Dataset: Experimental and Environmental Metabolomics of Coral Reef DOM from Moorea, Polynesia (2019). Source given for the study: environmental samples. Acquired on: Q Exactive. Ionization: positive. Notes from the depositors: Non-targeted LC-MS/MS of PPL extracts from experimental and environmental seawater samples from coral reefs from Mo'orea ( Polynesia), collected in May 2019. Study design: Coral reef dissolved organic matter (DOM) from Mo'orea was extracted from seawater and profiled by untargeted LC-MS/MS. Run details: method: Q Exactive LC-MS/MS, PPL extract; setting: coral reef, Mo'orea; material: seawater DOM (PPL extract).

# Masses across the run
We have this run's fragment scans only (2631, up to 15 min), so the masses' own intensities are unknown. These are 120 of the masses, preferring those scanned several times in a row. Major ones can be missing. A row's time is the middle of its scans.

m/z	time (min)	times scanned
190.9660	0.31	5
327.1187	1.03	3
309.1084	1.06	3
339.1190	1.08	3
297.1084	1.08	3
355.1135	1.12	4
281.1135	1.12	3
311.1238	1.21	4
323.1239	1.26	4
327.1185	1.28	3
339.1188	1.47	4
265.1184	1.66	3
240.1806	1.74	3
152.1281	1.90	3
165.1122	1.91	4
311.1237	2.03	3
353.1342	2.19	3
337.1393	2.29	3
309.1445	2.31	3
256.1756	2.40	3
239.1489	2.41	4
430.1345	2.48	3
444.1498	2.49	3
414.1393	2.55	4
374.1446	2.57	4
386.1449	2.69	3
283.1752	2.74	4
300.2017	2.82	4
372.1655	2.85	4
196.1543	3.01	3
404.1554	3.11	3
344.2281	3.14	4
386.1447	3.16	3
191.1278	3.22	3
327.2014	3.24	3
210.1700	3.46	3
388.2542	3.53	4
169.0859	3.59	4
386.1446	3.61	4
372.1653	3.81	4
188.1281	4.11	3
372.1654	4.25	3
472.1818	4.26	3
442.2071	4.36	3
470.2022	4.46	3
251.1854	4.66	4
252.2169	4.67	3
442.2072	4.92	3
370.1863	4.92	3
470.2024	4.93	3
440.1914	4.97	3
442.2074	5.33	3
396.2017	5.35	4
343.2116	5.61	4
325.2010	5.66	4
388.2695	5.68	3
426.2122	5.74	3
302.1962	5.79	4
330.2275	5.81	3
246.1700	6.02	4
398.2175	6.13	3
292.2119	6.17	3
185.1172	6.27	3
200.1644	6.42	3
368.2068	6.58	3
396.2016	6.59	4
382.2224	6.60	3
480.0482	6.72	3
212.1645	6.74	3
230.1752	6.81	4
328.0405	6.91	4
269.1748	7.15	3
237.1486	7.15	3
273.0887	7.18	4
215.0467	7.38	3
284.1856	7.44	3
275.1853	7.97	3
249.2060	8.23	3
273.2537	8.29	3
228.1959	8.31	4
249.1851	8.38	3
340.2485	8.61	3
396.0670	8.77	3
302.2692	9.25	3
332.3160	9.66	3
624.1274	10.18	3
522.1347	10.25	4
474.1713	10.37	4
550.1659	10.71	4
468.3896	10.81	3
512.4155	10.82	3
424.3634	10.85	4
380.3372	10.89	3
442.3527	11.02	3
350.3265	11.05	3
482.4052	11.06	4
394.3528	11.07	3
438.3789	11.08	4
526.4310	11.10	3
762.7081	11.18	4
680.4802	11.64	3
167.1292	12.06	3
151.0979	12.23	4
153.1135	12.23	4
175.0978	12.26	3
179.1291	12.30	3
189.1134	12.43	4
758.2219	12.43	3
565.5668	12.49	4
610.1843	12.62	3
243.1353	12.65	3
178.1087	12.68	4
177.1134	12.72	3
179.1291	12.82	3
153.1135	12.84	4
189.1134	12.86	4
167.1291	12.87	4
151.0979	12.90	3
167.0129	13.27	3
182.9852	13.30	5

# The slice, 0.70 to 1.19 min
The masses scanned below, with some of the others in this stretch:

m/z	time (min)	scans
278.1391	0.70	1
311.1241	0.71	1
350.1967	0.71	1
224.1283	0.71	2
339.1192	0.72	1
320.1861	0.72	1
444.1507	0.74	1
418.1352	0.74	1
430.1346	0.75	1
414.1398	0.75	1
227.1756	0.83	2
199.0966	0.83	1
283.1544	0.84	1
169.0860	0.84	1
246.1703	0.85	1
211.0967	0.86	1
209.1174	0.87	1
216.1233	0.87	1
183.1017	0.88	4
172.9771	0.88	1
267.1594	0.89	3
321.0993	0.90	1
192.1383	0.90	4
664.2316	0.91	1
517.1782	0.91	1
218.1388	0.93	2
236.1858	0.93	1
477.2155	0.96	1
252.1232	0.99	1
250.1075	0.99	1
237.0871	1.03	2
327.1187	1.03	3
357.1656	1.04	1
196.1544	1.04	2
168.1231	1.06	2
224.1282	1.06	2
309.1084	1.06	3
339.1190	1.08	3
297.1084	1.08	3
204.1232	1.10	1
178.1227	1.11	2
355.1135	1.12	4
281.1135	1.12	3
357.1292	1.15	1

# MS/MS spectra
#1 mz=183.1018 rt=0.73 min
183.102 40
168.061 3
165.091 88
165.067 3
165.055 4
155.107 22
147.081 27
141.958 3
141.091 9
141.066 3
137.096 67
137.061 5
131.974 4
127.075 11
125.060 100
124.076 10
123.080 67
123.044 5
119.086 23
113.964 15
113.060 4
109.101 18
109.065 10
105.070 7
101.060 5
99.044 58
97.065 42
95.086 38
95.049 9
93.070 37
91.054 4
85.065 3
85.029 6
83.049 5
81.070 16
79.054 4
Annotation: Ion formula C10H15O3+; adduct and structure open. Confidence 1.00.
Peak assignments:
183.102 C10H15O3+ (precursor)
165.091 C10H13O2+ (loss of H2O)
155.107 C9H15O2+ (loss of CO)
147.081 C10H11O+ (loss of 2 H2O)
141.091 C8H13O2+ (loss of C2H2O)
137.096 C9H13O+ (loss of CH2O2)
137.061 C8H9O2+ (loss of C2H6O)
127.075 C7H11O2+ (loss of C3H4O)
125.060 C7H9O2+ (loss of C3H6O)
123.080 C8H11O+ (loss of C2H4O2)
123.044 C7H7O2+ (loss of C3H8O)
119.086 C9H11+ (loss of CH2O2 + H2O)
113.060 C6H9O2+ (loss of C4H6O)
109.101 C8H13+ (loss of C2H2O3)
109.065 C7H9O+ (loss of C3H6O2)
105.070 C8H9+ (loss of C2H6O3)
101.060 C5H9O2+ (loss of C5H6O)
99.044 C5H7O2+ (loss of C5H8O)
97.065 C6H9O+ (loss of C4H6O2)
95.086 C7H11+ (loss of C3H4O3)
95.049 C6H7O+ (loss of C4H8O2)
93.070 C7H9+ (loss of C3H6O3)
85.029 C4H5O2+ (loss of C6H10O)
83.049 C5H7O+
81.070 C6H9+
79.054 C6H7+

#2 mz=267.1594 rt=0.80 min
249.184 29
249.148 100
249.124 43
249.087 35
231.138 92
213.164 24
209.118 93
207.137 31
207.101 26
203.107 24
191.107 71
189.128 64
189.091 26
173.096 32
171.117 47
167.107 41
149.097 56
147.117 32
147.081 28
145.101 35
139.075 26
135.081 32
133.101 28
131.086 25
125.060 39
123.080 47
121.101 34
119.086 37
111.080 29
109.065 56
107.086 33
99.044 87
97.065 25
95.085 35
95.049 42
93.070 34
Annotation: Ion formula C15H23O4+; adduct and structure open. Confidence 1.00.
Peak assignments:
249.148 C15H21O3+ (loss of H2O)
231.138 C15H19O2+ (loss of 2 H2O)
209.118 C12H17O3+ (loss of C3H6O)
207.137 C13H19O2+ (loss of C2H4O2)
207.101 C12H15O3+ (loss of C3H8O)
203.107 C13H15O2+
191.107 C12H15O2+ (loss of C3H8O2)
189.128 C13H17O+ (loss of C2H6O3)
189.091 C12H13O2+
173.096 C12H13O+
171.117 C13H15+
167.107 C10H15O2+
149.097 C10H13O+
147.117 C11H15+
147.081 C10H11O+
145.101 C11H13+
139.075 C8H11O2+
135.081 C9H11O+
133.101 C10H13+
131.086 C10H11+
125.060 C7H9O2+
123.080 C8H11O+
121.101 C9H13+
119.086 C9H11+
111.080 C7H11O+
109.065 C7H9O+
107.086 C8H11+
99.044 C5H7O2+
97.065 C6H9O+
95.085 C7H11+
95.049 C6H7O+
93.070 C7H9+

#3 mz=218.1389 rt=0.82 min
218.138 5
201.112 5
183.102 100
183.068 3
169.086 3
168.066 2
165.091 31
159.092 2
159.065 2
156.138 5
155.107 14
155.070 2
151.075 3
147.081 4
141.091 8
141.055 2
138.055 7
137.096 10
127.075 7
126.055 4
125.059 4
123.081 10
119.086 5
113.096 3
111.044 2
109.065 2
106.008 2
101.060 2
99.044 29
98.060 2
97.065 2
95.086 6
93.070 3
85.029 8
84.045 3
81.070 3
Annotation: C10H20NO4+; most likely C10H16O4 as [M+NH4]+. No structure assigned. Confidence 0.96.
Structure candidates for C10H16O4 [M+NH4]+, most likely first:
6,9-dioxo-decanoic acid, CC(=O)CCC(=O)CCCCC(=O)O: 25%
none of these: 75%
Peak assignments:
218.138 C10H20NO4+ (precursor)
201.112 C10H17O4+ (loss of NH3)
183.102 C10H15O3+ (loss of H2O + NH3)
165.091 C10H13O2+ (loss of 2 H2O + NH3)
156.138 C9H18NO+ (loss of CH2O3)
155.107 C9H15O2+ (loss of CH5NO2)
147.081 C10H11O+
141.091 C8H13O2+ (loss of C2H7NO2)
137.096 C9H13O+
127.075 C7H11O2+ (loss of C3H9NO2)
125.059 C7H9O2+
123.081 C8H11O+
119.086 C9H11+
99.044 C5H7O2+
95.086 C7H11+
85.029 C4H5O2+

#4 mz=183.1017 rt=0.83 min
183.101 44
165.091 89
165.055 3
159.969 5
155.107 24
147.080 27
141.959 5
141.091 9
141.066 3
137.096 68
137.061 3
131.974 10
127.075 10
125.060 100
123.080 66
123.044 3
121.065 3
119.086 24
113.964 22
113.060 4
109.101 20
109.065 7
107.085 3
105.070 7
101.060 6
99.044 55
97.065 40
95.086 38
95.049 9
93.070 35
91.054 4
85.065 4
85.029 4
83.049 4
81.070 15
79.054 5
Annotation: Ion formula C10H15O3+; adduct and structure open. May be an in-source fragment. Confidence 1.00.
Peak assignments:
183.101 C10H15O3+ (precursor)
165.091 C10H13O2+ (loss of H2O)
155.107 C9H15O2+ (loss of CO)
147.080 C10H11O+ (loss of 2 H2O)
141.091 C8H13O2+ (loss of C2H2O)
137.096 C9H13O+ (loss of CH2O2)
127.075 C7H11O2+ (loss of C3H4O)
125.060 C7H9O2+ (loss of C3H6O)
123.080 C8H11O+ (loss of C2H4O2)
119.086 C9H11+ (loss of CH2O2 + H2O)
113.060 C6H9O2+ (loss of C4H6O)
109.101 C8H13+ (loss of C2H2O3)
109.065 C7H9O+ (loss of C3H6O2)
105.070 C8H9+ (loss of C2H6O3)
101.060 C5H9O2+ (loss of C5H6O)
99.044 C5H7O2+ (loss of C5H8O)
97.065 C6H9O+ (loss of C4H6O2)
95.086 C7H11+ (loss of C3H4O3)
95.049 C6H7O+ (loss of C4H8O2)
93.070 C7H9+ (loss of C3H6O3)
83.049 C5H7O+
81.070 C6H9+
79.054 C6H7+

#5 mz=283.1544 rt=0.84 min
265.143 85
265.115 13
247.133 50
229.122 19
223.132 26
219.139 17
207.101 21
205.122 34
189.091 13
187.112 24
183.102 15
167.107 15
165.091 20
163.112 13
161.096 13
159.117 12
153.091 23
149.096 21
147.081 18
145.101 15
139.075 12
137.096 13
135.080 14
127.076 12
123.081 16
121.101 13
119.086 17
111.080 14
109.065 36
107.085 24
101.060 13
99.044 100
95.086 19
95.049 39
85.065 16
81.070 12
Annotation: Ion formula C15H23O5+; adduct and structure open. Confidence 1.00.
Peak assignments:
265.143 C15H21O4+ (loss of H2O)
247.133 C15H19O3+ (loss of 2 H2O)
229.122 C15H17O2+ (loss of 3 H2O)
223.132 C13H19O3+ (loss of C2H4O2)
219.139 C14H19O2+ (loss of CH2O2 + H2O)
207.101 C12H15O3+ (loss of C3H8O2)
205.122 C13H17O2+ (loss of C2H6O3)
189.091 C12H13O2+
187.112 C13H15O+
183.102 C10H15O3+
167.107 C10H15O2+
165.091 C10H13O2+
163.112 C11H15O+
161.096 C11H13O+
159.117 C12H15+
153.091 C9H13O2+
149.096 C10H13O+
147.081 C10H11O+
145.101 C11H13+
139.075 C8H11O2+
137.096 C9H13O+
135.080 C9H11O+
127.076 C7H11O2+
123.081 C8H11O+
121.101 C9H13+
119.086 C9H11+
111.080 C7H11O+
109.065 C7H9O+
107.085 C8H11+
101.060 C5H9O2+
99.044 C5H7O2+
95.086 C7H11+
95.049 C6H7O+
85.065 C5H9O+
81.070 C6H9+

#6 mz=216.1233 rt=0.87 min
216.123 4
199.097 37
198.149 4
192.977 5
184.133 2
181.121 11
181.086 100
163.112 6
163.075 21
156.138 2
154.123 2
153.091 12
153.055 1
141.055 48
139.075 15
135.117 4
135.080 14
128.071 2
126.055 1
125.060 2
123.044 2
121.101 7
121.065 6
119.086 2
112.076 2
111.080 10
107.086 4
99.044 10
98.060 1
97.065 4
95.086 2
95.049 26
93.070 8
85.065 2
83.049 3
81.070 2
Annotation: C10H18NO4+; most likely C10H14O4 as [M+NH4]+. No structure assigned. Confidence 0.99.
Peak assignments:
216.123 C10H18NO4+ (precursor)
199.097 C10H15O4+ (loss of NH3)
181.086 C10H13O3+ (loss of H2O + NH3)
163.075 C10H11O2+ (loss of 2 H2O + NH3)
153.091 C9H13O2+ (loss of CH5NO2)
141.055 C7H9O3+ (loss of C3H9NO)
139.075 C8H11O2+ (loss of C2H7NO2)
135.080 C9H11O+
121.101 C9H13+ (loss of CH5NO4)
121.065 C8H9O+
111.080 C7H11O+
107.086 C8H11+
99.044 C5H7O2+
97.065 C6H9O+
95.049 C6H7O+
93.070 C7H9+

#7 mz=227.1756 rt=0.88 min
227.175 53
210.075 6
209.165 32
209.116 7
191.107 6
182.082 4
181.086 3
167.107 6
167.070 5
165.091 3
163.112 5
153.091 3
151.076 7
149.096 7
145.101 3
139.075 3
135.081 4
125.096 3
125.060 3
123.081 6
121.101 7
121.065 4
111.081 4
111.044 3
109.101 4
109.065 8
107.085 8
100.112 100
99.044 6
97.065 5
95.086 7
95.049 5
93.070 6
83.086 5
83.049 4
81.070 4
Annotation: Ion formula probably C12H23N2O2+. Confidence 0.86.
Peak assignments:
227.175 C12H23N2O2+ (precursor)
209.165 C12H21N2O+ (loss of H2O)
167.107 C10H15O2+ (loss of C2H8N2)
163.112 C11H15O+
149.096 C10H13O+
123.081 C8H11O+
121.101 C9H13+
111.081 C7H11O+
109.065 C7H9O+
107.085 C8H11+
100.112 C6H14N+
99.044 C5H7O2+
97.065 C6H9O+
95.086 C7H11+
95.049 C6H7O+
93.070 C7H9+
83.086 C6H11+

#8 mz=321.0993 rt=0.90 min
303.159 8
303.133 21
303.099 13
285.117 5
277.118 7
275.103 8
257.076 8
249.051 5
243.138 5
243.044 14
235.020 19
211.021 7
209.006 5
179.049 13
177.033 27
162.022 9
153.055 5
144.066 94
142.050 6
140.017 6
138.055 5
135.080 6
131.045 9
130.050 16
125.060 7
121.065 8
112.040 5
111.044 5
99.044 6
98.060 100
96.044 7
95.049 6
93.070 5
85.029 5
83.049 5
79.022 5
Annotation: By mass alone: 142.050 C6H8NO3+, 138.055 C7H8NO2+, 135.080 C9H11O+, 130.050 C5H8NO3+, 125.060 C7H9O2+, 121.065 C8H9O+, 112.040 C5H6NO2+, 111.044 C6H7O2+, 99.044 C5H7O2+, 98.060 C5H8NO+, 96.044 C5H6NO+, 95.049 C6H7O+, 85.029 C4H5O2+, 83.049 C5H7O+. Formula: undetermined. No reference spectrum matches.

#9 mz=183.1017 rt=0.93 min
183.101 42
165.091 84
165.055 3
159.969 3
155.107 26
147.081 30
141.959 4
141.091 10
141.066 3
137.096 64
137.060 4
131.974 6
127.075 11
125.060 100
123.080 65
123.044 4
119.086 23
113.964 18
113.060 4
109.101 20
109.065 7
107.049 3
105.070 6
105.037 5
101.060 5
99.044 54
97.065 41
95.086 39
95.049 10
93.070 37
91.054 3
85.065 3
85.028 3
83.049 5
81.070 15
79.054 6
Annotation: Ion formula C10H15O3+; adduct and structure open. Confidence 1.00.
Peak assignments:
183.101 C10H15O3+ (precursor)
165.091 C10H13O2+ (loss of H2O)
155.107 C9H15O2+ (loss of CO)
147.081 C10H11O+ (loss of 2 H2O)
141.091 C8H13O2+ (loss of C2H2O)
137.096 C9H13O+ (loss of CH2O2)
127.075 C7H11O2+ (loss of C3H4O)
125.060 C7H9O2+ (loss of C3H6O)
123.080 C8H11O+ (loss of C2H4O2)
123.044 C7H7O2+ (loss of C3H8O)
119.086 C9H11+ (loss of CH2O2 + H2O)
113.060 C6H9O2+ (loss of C4H6O)
109.101 C8H13+ (loss of C2H2O3)
109.065 C7H9O+ (loss of C3H6O2)
105.070 C8H9+ (loss of C2H6O3)
101.060 C5H9O2+ (loss of C5H6O)
99.044 C5H7O2+ (loss of C5H8O)
97.065 C6H9O+ (loss of C4H6O2)
95.086 C7H11+ (loss of C3H4O3)
95.049 C6H7O+ (loss of C4H8O2)
93.070 C7H9+ (loss of C3H6O3)
83.049 C5H7O+
81.070 C6H9+
79.054 C6H7+

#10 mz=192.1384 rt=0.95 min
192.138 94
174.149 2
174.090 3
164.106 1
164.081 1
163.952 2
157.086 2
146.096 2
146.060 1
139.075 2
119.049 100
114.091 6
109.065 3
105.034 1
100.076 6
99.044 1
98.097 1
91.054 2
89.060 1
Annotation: Ion formula C12H18NO+; adduct and structure open. Confidence 1.00. Class: Benzene and substituted derivatives.
Peak assignments:
192.138 C12H18NO+ (precursor)
119.049 C8H7O+ (loss of C4H11N)
114.091 C6H12NO+ (loss of C6H6)
100.076 C5H10NO+ (loss of C7H8)

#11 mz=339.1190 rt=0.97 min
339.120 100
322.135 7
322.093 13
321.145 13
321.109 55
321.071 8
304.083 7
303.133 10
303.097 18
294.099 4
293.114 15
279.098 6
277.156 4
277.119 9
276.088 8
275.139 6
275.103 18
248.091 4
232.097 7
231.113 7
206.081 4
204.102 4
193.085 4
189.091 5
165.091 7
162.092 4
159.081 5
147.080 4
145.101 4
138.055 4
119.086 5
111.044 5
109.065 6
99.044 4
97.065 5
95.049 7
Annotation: C15H19N2O7+; most likely C15H18N2O7 as [M+H]+. No structure assigned. Confidence 0.85.
Peak assignments:
339.120 C15H19N2O7+ (precursor)
322.093 C15H16NO7+ (loss of NH3)
321.109 C15H17N2O6+ (loss of H2O)
304.083 C15H14NO6+ (loss of H2O + NH3)
303.097 C15H15N2O5+ (loss of 2 H2O)
293.114 C14H17N2O5+ (loss of CH2O2)
279.098 C13H15N2O5+ (loss of C2H4O2)
277.119 C14H17N2O4+ (loss of CH2O3)
276.088 C14H14NO5+ (loss of CH5NO2)
275.103 C14H15N2O4+ (loss of CH2O2 + H2O)
248.091 C13H14NO4+ (loss of C2H5NO3)
232.097 C13H14NO3+
231.113 C13H15N2O2+
206.081 C11H12NO3+
204.102 C12H14NO2+
193.085 C11H13O3+
189.091 C12H13O2+
165.091 C10H13O2+
162.092 C10H12NO+
159.081 C11H11O+
147.080 C10H11O+
145.101 C11H13+
138.055 C7H8NO2+
119.086 C9H11+
111.044 C6H7O2+
109.065 C7H9O+
99.044 C5H7O2+
97.065 C6H9O+
95.049 C6H7O+

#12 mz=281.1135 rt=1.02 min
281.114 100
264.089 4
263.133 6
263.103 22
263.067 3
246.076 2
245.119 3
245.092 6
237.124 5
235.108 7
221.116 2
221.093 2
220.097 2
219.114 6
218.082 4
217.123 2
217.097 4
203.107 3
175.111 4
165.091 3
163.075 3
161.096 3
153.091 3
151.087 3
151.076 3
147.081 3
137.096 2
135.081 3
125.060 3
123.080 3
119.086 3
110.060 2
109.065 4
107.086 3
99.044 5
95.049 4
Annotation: Ion formula C13H17N2O5+; adduct and structure open. Confidence 0.98.
Peak assignments:
281.114 C13H17N2O5+ (precursor)
263.103 C13H15N2O4+ (loss of H2O)
246.076 C13H12NO4+ (loss of H2O + NH3)
245.092 C13H13N2O3+ (loss of 2 H2O)
237.124 C12H17N2O3+ (loss of CO2)
235.108 C12H15N2O3+ (loss of CH2O2)
221.093 C11H13N2O3+ (loss of C2H4O2)
220.097 C12H14NO3+ (loss of CH3NO2)
219.114 C12H15N2O2+ (loss of CH2O3)
218.082 C12H12NO3+ (loss of CH5NO2)
217.097 C12H13N2O2+ (loss of CH2O2 + H2O)
175.111 C12H15O+
165.091 C10H13O2+
163.075 C10H11O2+
161.096 C11H13O+
153.091 C9H13O2+
151.087 C8H11N2O+
151.076 C9H11O2+
147.081 C10H11O+
137.096 C9H13O+
135.081 C9H11O+
125.060 C7H9O2+
123.080 C8H11O+
119.086 C9H11+
110.060 C6H8NO+
109.065 C7H9O+
107.086 C8H11+
99.044 C5H7O2+
95.049 C6H7O+

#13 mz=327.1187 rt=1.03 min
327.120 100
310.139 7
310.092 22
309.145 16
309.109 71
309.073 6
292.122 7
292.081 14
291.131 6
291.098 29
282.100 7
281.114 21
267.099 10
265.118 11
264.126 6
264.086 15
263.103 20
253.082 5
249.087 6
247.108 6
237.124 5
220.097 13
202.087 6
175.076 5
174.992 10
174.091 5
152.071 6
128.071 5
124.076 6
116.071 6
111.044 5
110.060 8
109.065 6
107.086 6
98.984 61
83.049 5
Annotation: Ion formula C14H19N2O7+; adduct and structure open. Confidence 0.92.
Peak assignments:
327.120 C14H19N2O7+ (precursor)
310.092 C14H16NO7+ (loss of NH3)
309.109 C14H17N2O6+ (loss of H2O)
292.081 C14H14NO6+ (loss of H2O + NH3)
291.098 C14H15N2O5+ (loss of 2 H2O)
281.114 C13H17N2O5+ (loss of CH2O2)
267.099 C12H15N2O5+ (loss of C2H4O2)
265.118 C13H17N2O4+ (loss of CH2O3)
263.103 C13H15N2O4+ (loss of CH2O2 + H2O)
253.082 C11H13N2O5+ (loss of C3H6O2)
249.087 C12H13N2O4+ (loss of C2H6O3)
247.108 C13H15N2O3+ (loss of CH4O4)
237.124 C12H17N2O3+ (loss of C2H2O4)
220.097 C12H14NO3+
202.087 C12H12NO2+
175.076 C11H11O2+
174.091 C11H12NO+
152.071 C8H10NO2+
128.071 C6H10NO2+
124.076 C7H10NO+
116.071 C5H10NO2+
111.044 C6H7O2+
110.060 C6H8NO+
109.065 C7H9O+
107.086 C8H11+
83.049 C5H7O+

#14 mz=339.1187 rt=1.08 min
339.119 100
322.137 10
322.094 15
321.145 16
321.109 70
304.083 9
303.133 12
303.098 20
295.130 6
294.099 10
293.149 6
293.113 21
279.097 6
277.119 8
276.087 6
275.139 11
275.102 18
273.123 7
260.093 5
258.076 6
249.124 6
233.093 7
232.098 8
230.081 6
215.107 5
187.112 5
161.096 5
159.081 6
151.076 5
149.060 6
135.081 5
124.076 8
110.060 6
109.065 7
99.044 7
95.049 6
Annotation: Ion formula C15H19N2O7+; adduct and structure open. Confidence 0.99.
Peak assignments:
339.119 C15H19N2O7+ (precursor)
321.109 C15H17N2O6+ (loss of H2O)
303.098 C15H15N2O5+ (loss of 2 H2O)
295.130 C14H19N2O5+ (loss of CO2)
293.113 C14H17N2O5+ (loss of CH2O2)
279.097 C13H15N2O5+ (loss of C2H4O2)
277.119 C14H17N2O4+ (loss of CH2O3)
276.087 C14H14NO5+ (loss of CH5NO2)
275.102 C14H15N2O4+ (loss of CH2O2 + H2O)
260.093 C14H14NO4+ (loss of CH5NO3)
258.076 C14H12NO4+
249.124 C13H17N2O3+ (loss of C2H2O4)
233.093 C12H13N2O3+
232.098 C13H14NO3+
230.081 C13H12NO3+
215.107 C14H15O2+
187.112 C13H15O+
161.096 C11H13O+
159.081 C11H11O+
151.076 C9H11O2+
149.060 C9H9O2+
135.081 C9H11O+
124.076 C7H10NO+
110.060 C6H8NO+
109.065 C7H9O+
99.044 C5H7O2+
95.049 C6H7O+

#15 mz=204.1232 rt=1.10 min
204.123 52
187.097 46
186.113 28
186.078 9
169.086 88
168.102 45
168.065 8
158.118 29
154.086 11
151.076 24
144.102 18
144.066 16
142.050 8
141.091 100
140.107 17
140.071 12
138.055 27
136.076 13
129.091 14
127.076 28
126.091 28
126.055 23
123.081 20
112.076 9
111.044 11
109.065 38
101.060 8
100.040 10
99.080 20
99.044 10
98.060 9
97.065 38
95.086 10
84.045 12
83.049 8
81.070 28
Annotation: Ion formula C9H18NO4+; adduct and structure open. Confidence 1.00.
Peak assignments:
204.123 C9H18NO4+ (precursor)
187.097 C9H15O4+ (loss of NH3)
186.113 C9H16NO3+ (loss of H2O)
169.086 C9H13O3+ (loss of H2O + NH3)
168.102 C9H14NO2+ (loss of 2 H2O)
158.118 C8H16NO2+ (loss of CH2O2)
154.086 C8H12NO2+
151.076 C9H11O2+ (loss of 2 H2O + NH3)
141.091 C8H13O2+ (loss of CH5NO2)
129.091 C7H13O2+ (loss of C2H5NO2)
127.076 C7H11O2+ (loss of C2H7NO2)
123.081 C8H11O+
111.044 C6H7O2+
109.065 C7H9O+
101.060 C5H9O2+
99.080 C6H11O+
99.044 C5H7O2+
97.065 C6H9O+
95.086 C7H11+
83.049 C5H7O+
81.070 C6H9+

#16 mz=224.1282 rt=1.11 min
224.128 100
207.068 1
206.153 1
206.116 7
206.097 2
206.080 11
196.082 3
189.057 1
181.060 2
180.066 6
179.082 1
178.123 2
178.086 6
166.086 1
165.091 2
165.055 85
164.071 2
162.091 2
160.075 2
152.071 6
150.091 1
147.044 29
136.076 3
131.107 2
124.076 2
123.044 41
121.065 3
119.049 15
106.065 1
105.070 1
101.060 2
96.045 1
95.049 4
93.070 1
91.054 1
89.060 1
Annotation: Ion formula C12H18NO3+; adduct and structure open. Confidence 1.00.
Peak assignments:
224.128 C12H18NO3+ (precursor)
180.066 C9H10NO3+ (loss of C3H8)
178.086 C10H12NO2+ (loss of C2H6O)
165.055 C9H9O3+ (loss of C3H9N)
152.071 C8H10NO2+ (loss of C4H8O)
147.044 C9H7O2+
123.044 C7H7O2+
119.049 C8H7O+
95.049 C6H7O+

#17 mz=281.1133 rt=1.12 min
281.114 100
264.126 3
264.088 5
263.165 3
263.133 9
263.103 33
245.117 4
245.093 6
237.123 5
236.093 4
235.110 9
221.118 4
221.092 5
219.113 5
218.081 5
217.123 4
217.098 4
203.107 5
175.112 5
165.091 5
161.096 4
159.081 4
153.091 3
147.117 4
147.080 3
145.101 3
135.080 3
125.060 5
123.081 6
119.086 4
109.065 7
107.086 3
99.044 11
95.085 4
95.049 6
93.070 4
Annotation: Ion formula C13H17N2O5+; adduct and structure open. Confidence 0.98.
Peak assignments:
281.114 C13H17N2O5+ (precursor)
263.103 C13H15N2O4+ (loss of H2O)
245.093 C13H13N2O3+ (loss of 2 H2O)
237.123 C12H17N2O3+ (loss of CO2)
236.093 C12H14NO4+ (loss of CH3NO)
221.092 C11H13N2O3+ (loss of C2H4O2)
219.113 C12H15N2O2+ (loss of CH2O3)
218.081 C12H12NO3+ (loss of CH5NO2)
217.098 C12H13N2O2+ (loss of CH2O2 + H2O)
175.112 C12H15O+
165.091 C10H13O2+
161.096 C11H13O+
159.081 C11H11O+
153.091 C9H13O2+
147.117 C11H15+
147.080 C10H11O+
145.101 C11H13+
135.080 C9H11O+
125.060 C7H9O2+
123.081 C8H11O+
119.086 C9H11+
109.065 C7H9O+
107.086 C8H11+
99.044 C5H7O2+
95.085 C7H11+
95.049 C6H7O+
93.070 C7H9+

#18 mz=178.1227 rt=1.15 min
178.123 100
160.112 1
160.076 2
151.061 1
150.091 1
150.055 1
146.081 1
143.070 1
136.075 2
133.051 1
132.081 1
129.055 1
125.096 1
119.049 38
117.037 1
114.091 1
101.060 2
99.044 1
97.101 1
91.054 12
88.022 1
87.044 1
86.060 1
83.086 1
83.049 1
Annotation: Ion formula C11H16NO+; adduct and structure open. Confidence 1.00.
Peak assignments:
178.123 C11H16NO+ (precursor)
136.075 C8H10NO+ (loss of C3H6)
119.049 C8H7O+ (loss of C3H9N)
91.054 C7H7+ (loss of C4H9NO)

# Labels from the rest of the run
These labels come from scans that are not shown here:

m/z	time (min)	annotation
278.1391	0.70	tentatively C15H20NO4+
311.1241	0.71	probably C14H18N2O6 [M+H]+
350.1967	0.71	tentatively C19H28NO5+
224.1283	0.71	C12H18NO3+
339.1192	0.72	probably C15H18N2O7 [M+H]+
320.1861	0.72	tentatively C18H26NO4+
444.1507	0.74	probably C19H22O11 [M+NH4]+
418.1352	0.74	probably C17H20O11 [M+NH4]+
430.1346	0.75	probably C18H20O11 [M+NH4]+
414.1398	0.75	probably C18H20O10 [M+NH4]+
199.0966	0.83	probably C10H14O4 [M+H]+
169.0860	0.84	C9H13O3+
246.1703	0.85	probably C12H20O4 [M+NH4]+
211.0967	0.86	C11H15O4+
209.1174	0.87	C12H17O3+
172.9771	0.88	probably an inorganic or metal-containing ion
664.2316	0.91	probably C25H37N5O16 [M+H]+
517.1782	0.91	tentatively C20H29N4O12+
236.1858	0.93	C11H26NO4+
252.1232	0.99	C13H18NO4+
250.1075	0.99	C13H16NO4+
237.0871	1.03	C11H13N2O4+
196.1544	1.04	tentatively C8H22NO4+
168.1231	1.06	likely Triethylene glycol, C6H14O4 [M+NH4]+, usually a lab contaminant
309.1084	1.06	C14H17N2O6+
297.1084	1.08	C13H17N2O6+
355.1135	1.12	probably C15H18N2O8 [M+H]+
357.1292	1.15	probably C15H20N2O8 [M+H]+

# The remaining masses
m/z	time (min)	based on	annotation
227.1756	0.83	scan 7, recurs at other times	tentatively C12H23N2O2+ (perhaps background, or a peak's tail)
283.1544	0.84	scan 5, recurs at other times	C15H23O5+ (perhaps background, or a peak's tail)
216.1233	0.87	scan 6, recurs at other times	probably C10H14O4 [M+NH4]+ (perhaps background, or a peak's tail)
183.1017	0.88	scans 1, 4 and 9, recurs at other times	C10H15O3+ (perhaps background, or a peak's tail)
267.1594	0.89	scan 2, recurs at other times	C15H23O4+ (perhaps background, or a peak's tail)
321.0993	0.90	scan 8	unlabelled
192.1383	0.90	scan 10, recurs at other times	C12H18NO+ (perhaps background, or a peak's tail)
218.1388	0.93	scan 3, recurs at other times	probably C10H16O4 [M+NH4]+ (perhaps background, or a peak's tail)
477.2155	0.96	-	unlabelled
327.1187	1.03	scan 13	C14H19N2O7+
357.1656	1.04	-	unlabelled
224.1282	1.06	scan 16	C12H18NO3+
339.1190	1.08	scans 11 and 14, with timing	probably [M+H-H2O]+ of the molecule that gives 357.1292 (C15H20N2O8)
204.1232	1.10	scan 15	C9H18NO4+
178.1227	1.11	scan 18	C11H16NO+
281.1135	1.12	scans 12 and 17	C13H17N2O5+

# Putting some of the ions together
- At 1.15 min, 2 masses probably come from one molecule, C15H20N2O8: 357.1292 [M+H]+ and 339.1190 [M+H-H2O]+.